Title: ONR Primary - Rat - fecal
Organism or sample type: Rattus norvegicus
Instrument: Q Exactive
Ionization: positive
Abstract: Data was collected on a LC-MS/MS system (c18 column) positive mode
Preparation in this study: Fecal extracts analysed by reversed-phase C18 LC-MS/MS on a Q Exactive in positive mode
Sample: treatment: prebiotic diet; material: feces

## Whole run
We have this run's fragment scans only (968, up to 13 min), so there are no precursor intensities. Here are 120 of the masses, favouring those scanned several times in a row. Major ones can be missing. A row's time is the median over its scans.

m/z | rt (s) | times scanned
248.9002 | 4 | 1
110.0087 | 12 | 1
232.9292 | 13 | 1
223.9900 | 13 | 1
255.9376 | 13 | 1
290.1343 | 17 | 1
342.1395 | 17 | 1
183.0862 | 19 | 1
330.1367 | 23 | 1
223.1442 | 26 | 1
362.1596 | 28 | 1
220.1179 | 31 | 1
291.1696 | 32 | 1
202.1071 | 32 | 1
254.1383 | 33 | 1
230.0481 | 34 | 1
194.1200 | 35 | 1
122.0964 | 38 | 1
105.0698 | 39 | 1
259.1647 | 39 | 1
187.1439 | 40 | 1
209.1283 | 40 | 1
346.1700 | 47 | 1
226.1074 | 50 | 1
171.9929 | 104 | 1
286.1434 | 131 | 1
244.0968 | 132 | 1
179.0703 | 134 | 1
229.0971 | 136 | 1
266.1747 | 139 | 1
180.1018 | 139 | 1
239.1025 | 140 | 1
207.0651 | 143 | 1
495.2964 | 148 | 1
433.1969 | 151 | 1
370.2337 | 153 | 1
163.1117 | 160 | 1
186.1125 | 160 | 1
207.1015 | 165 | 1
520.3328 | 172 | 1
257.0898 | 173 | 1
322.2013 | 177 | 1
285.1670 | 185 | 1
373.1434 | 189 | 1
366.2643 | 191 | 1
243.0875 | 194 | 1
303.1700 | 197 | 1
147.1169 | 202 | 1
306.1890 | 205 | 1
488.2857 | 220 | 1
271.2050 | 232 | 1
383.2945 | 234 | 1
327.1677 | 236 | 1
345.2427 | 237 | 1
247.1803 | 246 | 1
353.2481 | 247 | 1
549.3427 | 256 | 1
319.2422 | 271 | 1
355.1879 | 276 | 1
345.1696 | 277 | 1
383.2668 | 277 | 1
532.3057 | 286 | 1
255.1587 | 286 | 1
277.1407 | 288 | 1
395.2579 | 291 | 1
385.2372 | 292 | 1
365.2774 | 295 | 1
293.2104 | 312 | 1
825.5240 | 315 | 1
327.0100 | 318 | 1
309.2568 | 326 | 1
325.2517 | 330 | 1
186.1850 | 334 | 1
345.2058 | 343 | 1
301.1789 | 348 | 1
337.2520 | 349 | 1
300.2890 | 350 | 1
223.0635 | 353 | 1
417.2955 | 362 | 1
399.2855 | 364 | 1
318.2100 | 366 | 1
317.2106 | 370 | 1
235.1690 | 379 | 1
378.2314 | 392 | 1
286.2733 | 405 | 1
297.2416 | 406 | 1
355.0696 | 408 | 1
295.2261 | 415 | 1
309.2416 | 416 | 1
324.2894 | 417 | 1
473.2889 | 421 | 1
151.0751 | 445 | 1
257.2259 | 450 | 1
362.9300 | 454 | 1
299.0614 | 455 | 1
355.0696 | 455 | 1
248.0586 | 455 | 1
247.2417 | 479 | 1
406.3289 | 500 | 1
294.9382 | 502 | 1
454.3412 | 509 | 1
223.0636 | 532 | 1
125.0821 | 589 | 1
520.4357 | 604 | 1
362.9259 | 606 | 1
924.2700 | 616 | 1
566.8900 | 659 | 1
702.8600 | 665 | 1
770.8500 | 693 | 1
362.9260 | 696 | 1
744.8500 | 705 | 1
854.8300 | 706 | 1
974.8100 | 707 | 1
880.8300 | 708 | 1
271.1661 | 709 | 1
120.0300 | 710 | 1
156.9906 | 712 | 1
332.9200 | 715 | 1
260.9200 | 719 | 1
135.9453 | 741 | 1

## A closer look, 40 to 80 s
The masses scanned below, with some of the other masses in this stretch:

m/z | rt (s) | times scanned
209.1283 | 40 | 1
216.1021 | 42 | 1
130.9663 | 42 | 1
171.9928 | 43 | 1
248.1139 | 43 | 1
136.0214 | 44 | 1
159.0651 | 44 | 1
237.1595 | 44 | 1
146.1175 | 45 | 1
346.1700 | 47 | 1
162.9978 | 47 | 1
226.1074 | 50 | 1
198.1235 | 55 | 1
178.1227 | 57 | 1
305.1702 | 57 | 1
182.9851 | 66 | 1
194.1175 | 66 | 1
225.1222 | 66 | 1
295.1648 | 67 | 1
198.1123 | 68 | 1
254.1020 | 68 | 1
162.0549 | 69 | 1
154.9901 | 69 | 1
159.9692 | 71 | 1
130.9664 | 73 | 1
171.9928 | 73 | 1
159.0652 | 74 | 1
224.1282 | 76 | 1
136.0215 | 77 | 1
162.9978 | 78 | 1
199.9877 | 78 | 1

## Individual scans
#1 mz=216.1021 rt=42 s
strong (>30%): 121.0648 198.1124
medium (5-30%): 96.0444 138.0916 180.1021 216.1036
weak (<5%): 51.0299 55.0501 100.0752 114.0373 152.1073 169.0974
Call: Tentative composition C13H14NO2+.
Peak assignments: 96.0444 = C5H6NO+; 121.0648 = C8H9O+; 216.1036 = C13H14NO2+ (precursor)

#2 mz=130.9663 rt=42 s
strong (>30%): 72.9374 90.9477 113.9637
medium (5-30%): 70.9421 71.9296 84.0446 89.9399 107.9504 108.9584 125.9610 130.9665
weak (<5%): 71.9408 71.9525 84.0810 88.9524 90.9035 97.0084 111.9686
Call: Likely inorganic or metal-containing ion.

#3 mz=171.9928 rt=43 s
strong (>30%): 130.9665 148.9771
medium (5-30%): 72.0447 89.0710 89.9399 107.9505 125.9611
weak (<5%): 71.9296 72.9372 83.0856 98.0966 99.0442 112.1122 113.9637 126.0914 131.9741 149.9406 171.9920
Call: Likely inorganic or metal-containing ion.

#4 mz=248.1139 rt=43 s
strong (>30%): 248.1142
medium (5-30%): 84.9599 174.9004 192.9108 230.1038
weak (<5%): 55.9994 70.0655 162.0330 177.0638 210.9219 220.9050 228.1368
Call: Neutral losses: H2O to 230.1038. Fragments with one fitting formula: 70.0655 C4H8N+. Possible markers: 70.0655 (proline immonium).

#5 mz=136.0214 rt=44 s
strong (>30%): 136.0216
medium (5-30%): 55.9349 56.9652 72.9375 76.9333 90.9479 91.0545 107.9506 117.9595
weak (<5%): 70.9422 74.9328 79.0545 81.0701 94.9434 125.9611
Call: Likely inorganic or metal-containing ion.

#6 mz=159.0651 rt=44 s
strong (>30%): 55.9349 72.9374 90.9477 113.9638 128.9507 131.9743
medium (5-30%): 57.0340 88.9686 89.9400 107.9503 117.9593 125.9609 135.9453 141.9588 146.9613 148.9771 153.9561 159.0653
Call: Tentative composition C7H11O4+. The call may need more than this one scan. Some main peaks are unassigned, so the spectrum may be mixed.

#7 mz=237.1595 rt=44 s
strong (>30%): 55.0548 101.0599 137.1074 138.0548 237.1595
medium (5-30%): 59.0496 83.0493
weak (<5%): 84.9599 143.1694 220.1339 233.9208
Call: The ion is C13H21N2O2+.
Peak assignments: 55.0548 = C4H7+; 59.0496 = C3H7O+; 83.0493 = C5H7O+; 101.0599 = C5H9O2+; 137.1074 = C8H13N2+; 138.0548 = C7H8NO2+; 220.1339 = C13H18NO2+; 237.1595 = C13H21N2O2+ (precursor)

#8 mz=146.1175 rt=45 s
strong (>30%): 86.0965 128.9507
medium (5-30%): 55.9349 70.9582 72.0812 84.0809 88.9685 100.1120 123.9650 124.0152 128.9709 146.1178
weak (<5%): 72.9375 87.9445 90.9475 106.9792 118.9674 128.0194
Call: The ion is C7H16NO2+. Some main peaks are unassigned, so the spectrum may be mixed.

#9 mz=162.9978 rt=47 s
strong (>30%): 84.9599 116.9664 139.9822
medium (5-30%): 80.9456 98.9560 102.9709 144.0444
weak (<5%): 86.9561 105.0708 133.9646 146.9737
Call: Likely inorganic or metal-containing ion.

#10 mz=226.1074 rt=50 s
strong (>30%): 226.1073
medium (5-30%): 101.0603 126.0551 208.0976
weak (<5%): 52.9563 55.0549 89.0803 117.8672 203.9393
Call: Likely formula C11H15NO4 ([M+H]+, ion C11H16NO4+).
Structure candidates for C11H15NO4 [M+H]+, most likely first: 5-(3-hydroxy-2-methyl-4-oxo-1-pyridinyl)pentanoic acid, Cc1c(O)c(=O)ccn1CCCCC(=O)O (0.12); Cc1cc(O)cc(=O)n1CCCCC(=O)O (in silico) (0.06); other (0.82)
Peak assignments: 55.0549 = C4H7+; 101.0603 = C5H9O2+; 126.0551 = C6H8NO2+; 208.0976 = C11H14NO3+; 226.1073 = C11H16NO4+ (precursor)

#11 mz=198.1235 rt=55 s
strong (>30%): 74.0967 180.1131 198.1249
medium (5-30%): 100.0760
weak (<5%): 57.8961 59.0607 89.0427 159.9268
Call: Likely formula C9H15N3O2 ([M+H]+, ion C9H16N3O2+).
Structure candidates for C9H15N3O2 [M+H]+, most likely first: O=C(O)CCCNCCc1cnc[nH]1 (in silico) (0.13); CC(CC(=O)O)NCCc1c[nH]cn1 (0.03); other (0.84)
Peak assignments: 59.0607 = C2H7N2+; 74.0967 = C4H12N+; 100.0760 = C5H10NO+; 180.1131 = C9H14N3O+; 198.1249 = C9H16N3O2+ (precursor)

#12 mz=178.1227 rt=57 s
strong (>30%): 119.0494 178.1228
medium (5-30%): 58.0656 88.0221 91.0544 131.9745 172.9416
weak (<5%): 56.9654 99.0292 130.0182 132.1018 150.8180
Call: The ion is C11H16NO+. A better scan would help confirm this.
Peak assignments: 58.0656 = C3H8N+; 91.0544 = C7H7+; 119.0494 = C8H7O+; 178.1228 = C11H16NO+ (precursor)

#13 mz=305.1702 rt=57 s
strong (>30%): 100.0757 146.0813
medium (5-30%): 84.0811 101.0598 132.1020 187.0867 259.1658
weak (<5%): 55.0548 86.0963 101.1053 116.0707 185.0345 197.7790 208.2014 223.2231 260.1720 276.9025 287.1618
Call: Likely formula C13H24N2O6 ([M+H]+, ion C13H25N2O6+).
Structure candidates for C13H24N2O6 [M+H]+, most likely first: CCC(C)C(NC(=O)C(NC(C)C(=O)O)C(C)O)C(=O)O (in silico) (0.05); CCC(C)C(NC(=O)C(C)NC(C(=O)O)C(C)O)C(=O)O (in silico) (0.05); other (0.90)
Peak assignments: 84.0811 = C5H10N+; 86.0963 = C5H12N+; 100.0757 = C5H10NO+; 101.0598 = C5H9O2+; 116.0707 = C5H10NO2+; 132.1020 = C6H14NO2+; 146.0813 = C6H12NO3+; 187.0867 = C11H11N2O+; 259.1658 = C12H23N2O4+

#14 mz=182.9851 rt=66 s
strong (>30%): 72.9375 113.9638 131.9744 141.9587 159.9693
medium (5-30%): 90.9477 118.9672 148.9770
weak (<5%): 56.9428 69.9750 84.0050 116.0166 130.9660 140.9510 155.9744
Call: Likely inorganic or metal-containing ion.

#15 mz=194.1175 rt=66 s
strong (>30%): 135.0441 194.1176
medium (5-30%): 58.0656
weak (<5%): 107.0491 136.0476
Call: [M]+ of C11H16NO2; a weak lead is (4-carboxyphenyl)methyl-trimethylazanium, C[N+](C)(C)Cc1ccc(C(=O)O)cc1 or something close to it.
Structure candidates for C11H16NO2 [M]+, most likely first: (4-carboxyphenyl)methyl-trimethylazanium, C[N+](C)(C)Cc1ccc(C(=O)O)cc1 (0.48); (3-carboxyphenyl)methyl-trimethylazanium, C[N+](C)(C)Cc1cccc(C(=O)O)c1 (0.06); other (0.46)
Peak assignments: 58.0656 = C3H8N+; 107.0491 = C7H7O+; 135.0441 = C8H7O2+; 194.1176 = C11H16NO2+ (precursor)

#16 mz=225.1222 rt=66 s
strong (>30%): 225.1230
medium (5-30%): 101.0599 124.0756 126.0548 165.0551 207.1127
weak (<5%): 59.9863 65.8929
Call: Likely formula C11H16N2O3 ([M+H]+, ion C11H17N2O3+).
Peak assignments: 101.0599 = C5H9O2+; 124.0756 = C7H10NO+; 126.0548 = C6H8NO2+; 165.0551 = C9H9O3+; 207.1127 = C11H15N2O2+; 225.1230 = C11H17N2O3+ (precursor)

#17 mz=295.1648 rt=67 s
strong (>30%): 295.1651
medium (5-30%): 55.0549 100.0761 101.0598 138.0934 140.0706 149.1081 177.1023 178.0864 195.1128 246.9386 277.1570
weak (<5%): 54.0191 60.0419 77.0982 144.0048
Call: The ion is C15H23N2O4+.
Peak assignments: 55.0549 = C4H7+; 100.0761 = C5H10NO+; 101.0598 = C5H9O2+; 140.0706 = C7H10NO2+; 149.1081 = C9H13N2+; 177.1023 = C10H13N2O+; 178.0864 = C10H12NO2+; 195.1128 = C10H15N2O2+; 295.1651 = C15H23N2O4+ (precursor)

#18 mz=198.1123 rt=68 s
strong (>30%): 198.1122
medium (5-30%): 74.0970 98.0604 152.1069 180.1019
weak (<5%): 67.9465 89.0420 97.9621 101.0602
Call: The ion is C10H16NO3+.
Peak assignments: 74.0970 = C4H12N+; 98.0604 = C5H8NO+; 101.0602 = C5H9O2+; 152.1069 = C9H14NO+; 180.1019 = C10H14NO2+; 198.1122 = C10H16NO3+ (precursor)

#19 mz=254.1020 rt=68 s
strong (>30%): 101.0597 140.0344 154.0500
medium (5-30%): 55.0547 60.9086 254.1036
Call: The ion is C12H16NO5+. Class: Pyridines and derivatives.
Peak assignments: 55.0547 = C4H7+; 101.0597 = C5H9O2+; 140.0344 = C6H6NO3+; 154.0500 = C7H8NO3+; 254.1036 = C12H16NO5+ (precursor)

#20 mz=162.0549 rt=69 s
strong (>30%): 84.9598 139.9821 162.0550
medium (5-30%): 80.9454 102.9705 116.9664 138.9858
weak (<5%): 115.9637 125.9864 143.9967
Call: Probably not a sample metabolite as such: magnesium adduct ion, MgC3H12N3OS+.

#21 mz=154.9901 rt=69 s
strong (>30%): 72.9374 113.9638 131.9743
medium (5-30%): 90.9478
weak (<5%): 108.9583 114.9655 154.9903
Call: Likely inorganic or metal-containing ion.

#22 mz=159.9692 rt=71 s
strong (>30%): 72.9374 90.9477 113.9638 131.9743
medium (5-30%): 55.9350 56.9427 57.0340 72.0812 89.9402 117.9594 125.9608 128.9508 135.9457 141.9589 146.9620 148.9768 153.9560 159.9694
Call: Likely inorganic or metal-containing ion.

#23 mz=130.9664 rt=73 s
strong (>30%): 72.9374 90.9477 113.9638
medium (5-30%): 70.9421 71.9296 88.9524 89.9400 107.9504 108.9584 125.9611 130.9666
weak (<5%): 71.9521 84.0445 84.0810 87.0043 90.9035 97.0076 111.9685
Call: Likely inorganic or metal-containing ion.

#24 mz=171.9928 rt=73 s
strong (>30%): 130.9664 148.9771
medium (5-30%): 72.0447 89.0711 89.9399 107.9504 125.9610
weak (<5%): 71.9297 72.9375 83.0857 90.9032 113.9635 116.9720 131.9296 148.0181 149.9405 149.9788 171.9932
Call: Likely inorganic or metal-containing ion.

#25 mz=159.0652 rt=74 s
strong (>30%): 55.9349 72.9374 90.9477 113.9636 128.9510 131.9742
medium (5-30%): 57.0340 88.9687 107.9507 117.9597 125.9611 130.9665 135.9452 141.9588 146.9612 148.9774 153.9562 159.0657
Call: Tentative composition C7H11O4+. The call may need more than this one scan. Some main peaks are unassigned, so the spectrum may be mixed.

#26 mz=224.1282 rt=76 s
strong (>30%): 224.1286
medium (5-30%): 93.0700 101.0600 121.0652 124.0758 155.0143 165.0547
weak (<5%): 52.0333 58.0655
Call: Tentative composition C12H18NO3+.
Peak assignments: 58.0655 = C3H8N+; 93.0700 = C7H9+; 101.0600 = C5H9O2+; 121.0652 = C8H9O+; 124.0758 = C7H10NO+; 165.0547 = C9H9O3+; 224.1286 = C12H18NO3+ (precursor)

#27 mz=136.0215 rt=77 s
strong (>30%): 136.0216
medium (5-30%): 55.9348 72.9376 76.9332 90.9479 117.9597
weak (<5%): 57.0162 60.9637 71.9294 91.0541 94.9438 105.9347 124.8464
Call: Likely inorganic or metal-containing ion.

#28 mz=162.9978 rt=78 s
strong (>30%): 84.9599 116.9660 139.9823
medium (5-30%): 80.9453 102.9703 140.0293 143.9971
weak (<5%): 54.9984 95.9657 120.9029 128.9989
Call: Likely inorganic or metal-containing ion. A better scan would help confirm this.

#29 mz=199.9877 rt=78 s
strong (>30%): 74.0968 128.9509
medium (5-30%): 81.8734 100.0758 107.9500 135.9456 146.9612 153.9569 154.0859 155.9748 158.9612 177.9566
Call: Likely inorganic or metal-containing ion.

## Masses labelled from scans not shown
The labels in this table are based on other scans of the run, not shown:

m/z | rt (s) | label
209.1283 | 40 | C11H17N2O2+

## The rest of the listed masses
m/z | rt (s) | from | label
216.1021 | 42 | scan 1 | tentatively C13H14NO2+
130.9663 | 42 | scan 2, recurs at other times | probably an inorganic or metal-containing ion (perhaps background, or a peak's tail)
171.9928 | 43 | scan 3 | probably an inorganic or metal-containing ion
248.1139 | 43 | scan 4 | unassigned
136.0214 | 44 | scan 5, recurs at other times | probably an inorganic or metal-containing ion (perhaps background, or a peak's tail)
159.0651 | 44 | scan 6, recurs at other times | tentatively C7H11O4+ (the spectrum may be mixed) (perhaps background, or a peak's tail)
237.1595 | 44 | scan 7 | C13H21N2O2+
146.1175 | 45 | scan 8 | probably C7H16NO2+ (the spectrum may be mixed)
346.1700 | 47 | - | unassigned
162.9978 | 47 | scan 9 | probably an inorganic or metal-containing ion
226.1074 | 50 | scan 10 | probably C11H15NO4 [M+H]+
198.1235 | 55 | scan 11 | probably C9H15N3O2 [M+H]+
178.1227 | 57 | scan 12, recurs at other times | probably C11H16NO+ (perhaps background, or a peak's tail)
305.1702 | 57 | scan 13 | probably C13H24N2O6 [M+H]+
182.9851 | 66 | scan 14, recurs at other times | probably an inorganic or metal-containing ion (perhaps background, or a peak's tail)
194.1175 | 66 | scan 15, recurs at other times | tentatively (4-carboxyphenyl)methyl-trimethylazanium or an isomer, C11H16NO2 [M]+, usually a lab contaminant (perhaps background, or a peak's tail)
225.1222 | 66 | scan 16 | probably C11H16N2O3 [M+H]+
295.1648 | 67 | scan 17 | C15H23N2O4+
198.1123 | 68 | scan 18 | C10H16NO3+
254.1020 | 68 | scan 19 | C12H16NO5+
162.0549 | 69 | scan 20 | probably a magnesium adduct ion
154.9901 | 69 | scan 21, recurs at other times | probably an inorganic or metal-containing ion (perhaps background, or a peak's tail)
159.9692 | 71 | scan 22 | probably an inorganic or metal-containing ion
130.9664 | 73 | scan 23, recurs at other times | probably an inorganic or metal-containing ion (perhaps background, or a peak's tail)
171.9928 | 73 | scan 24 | probably an inorganic or metal-containing ion
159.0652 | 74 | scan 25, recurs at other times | tentatively C7H11O4+ (the spectrum may be mixed) (perhaps background, or a peak's tail)
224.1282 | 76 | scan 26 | tentatively C12H18NO3+
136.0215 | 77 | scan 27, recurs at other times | probably an inorganic or metal-containing ion (perhaps background, or a peak's tail)
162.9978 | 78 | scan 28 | probably an inorganic or metal-containing ion
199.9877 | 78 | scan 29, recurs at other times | probably an inorganic or metal-containing ion (perhaps background, or a peak's tail)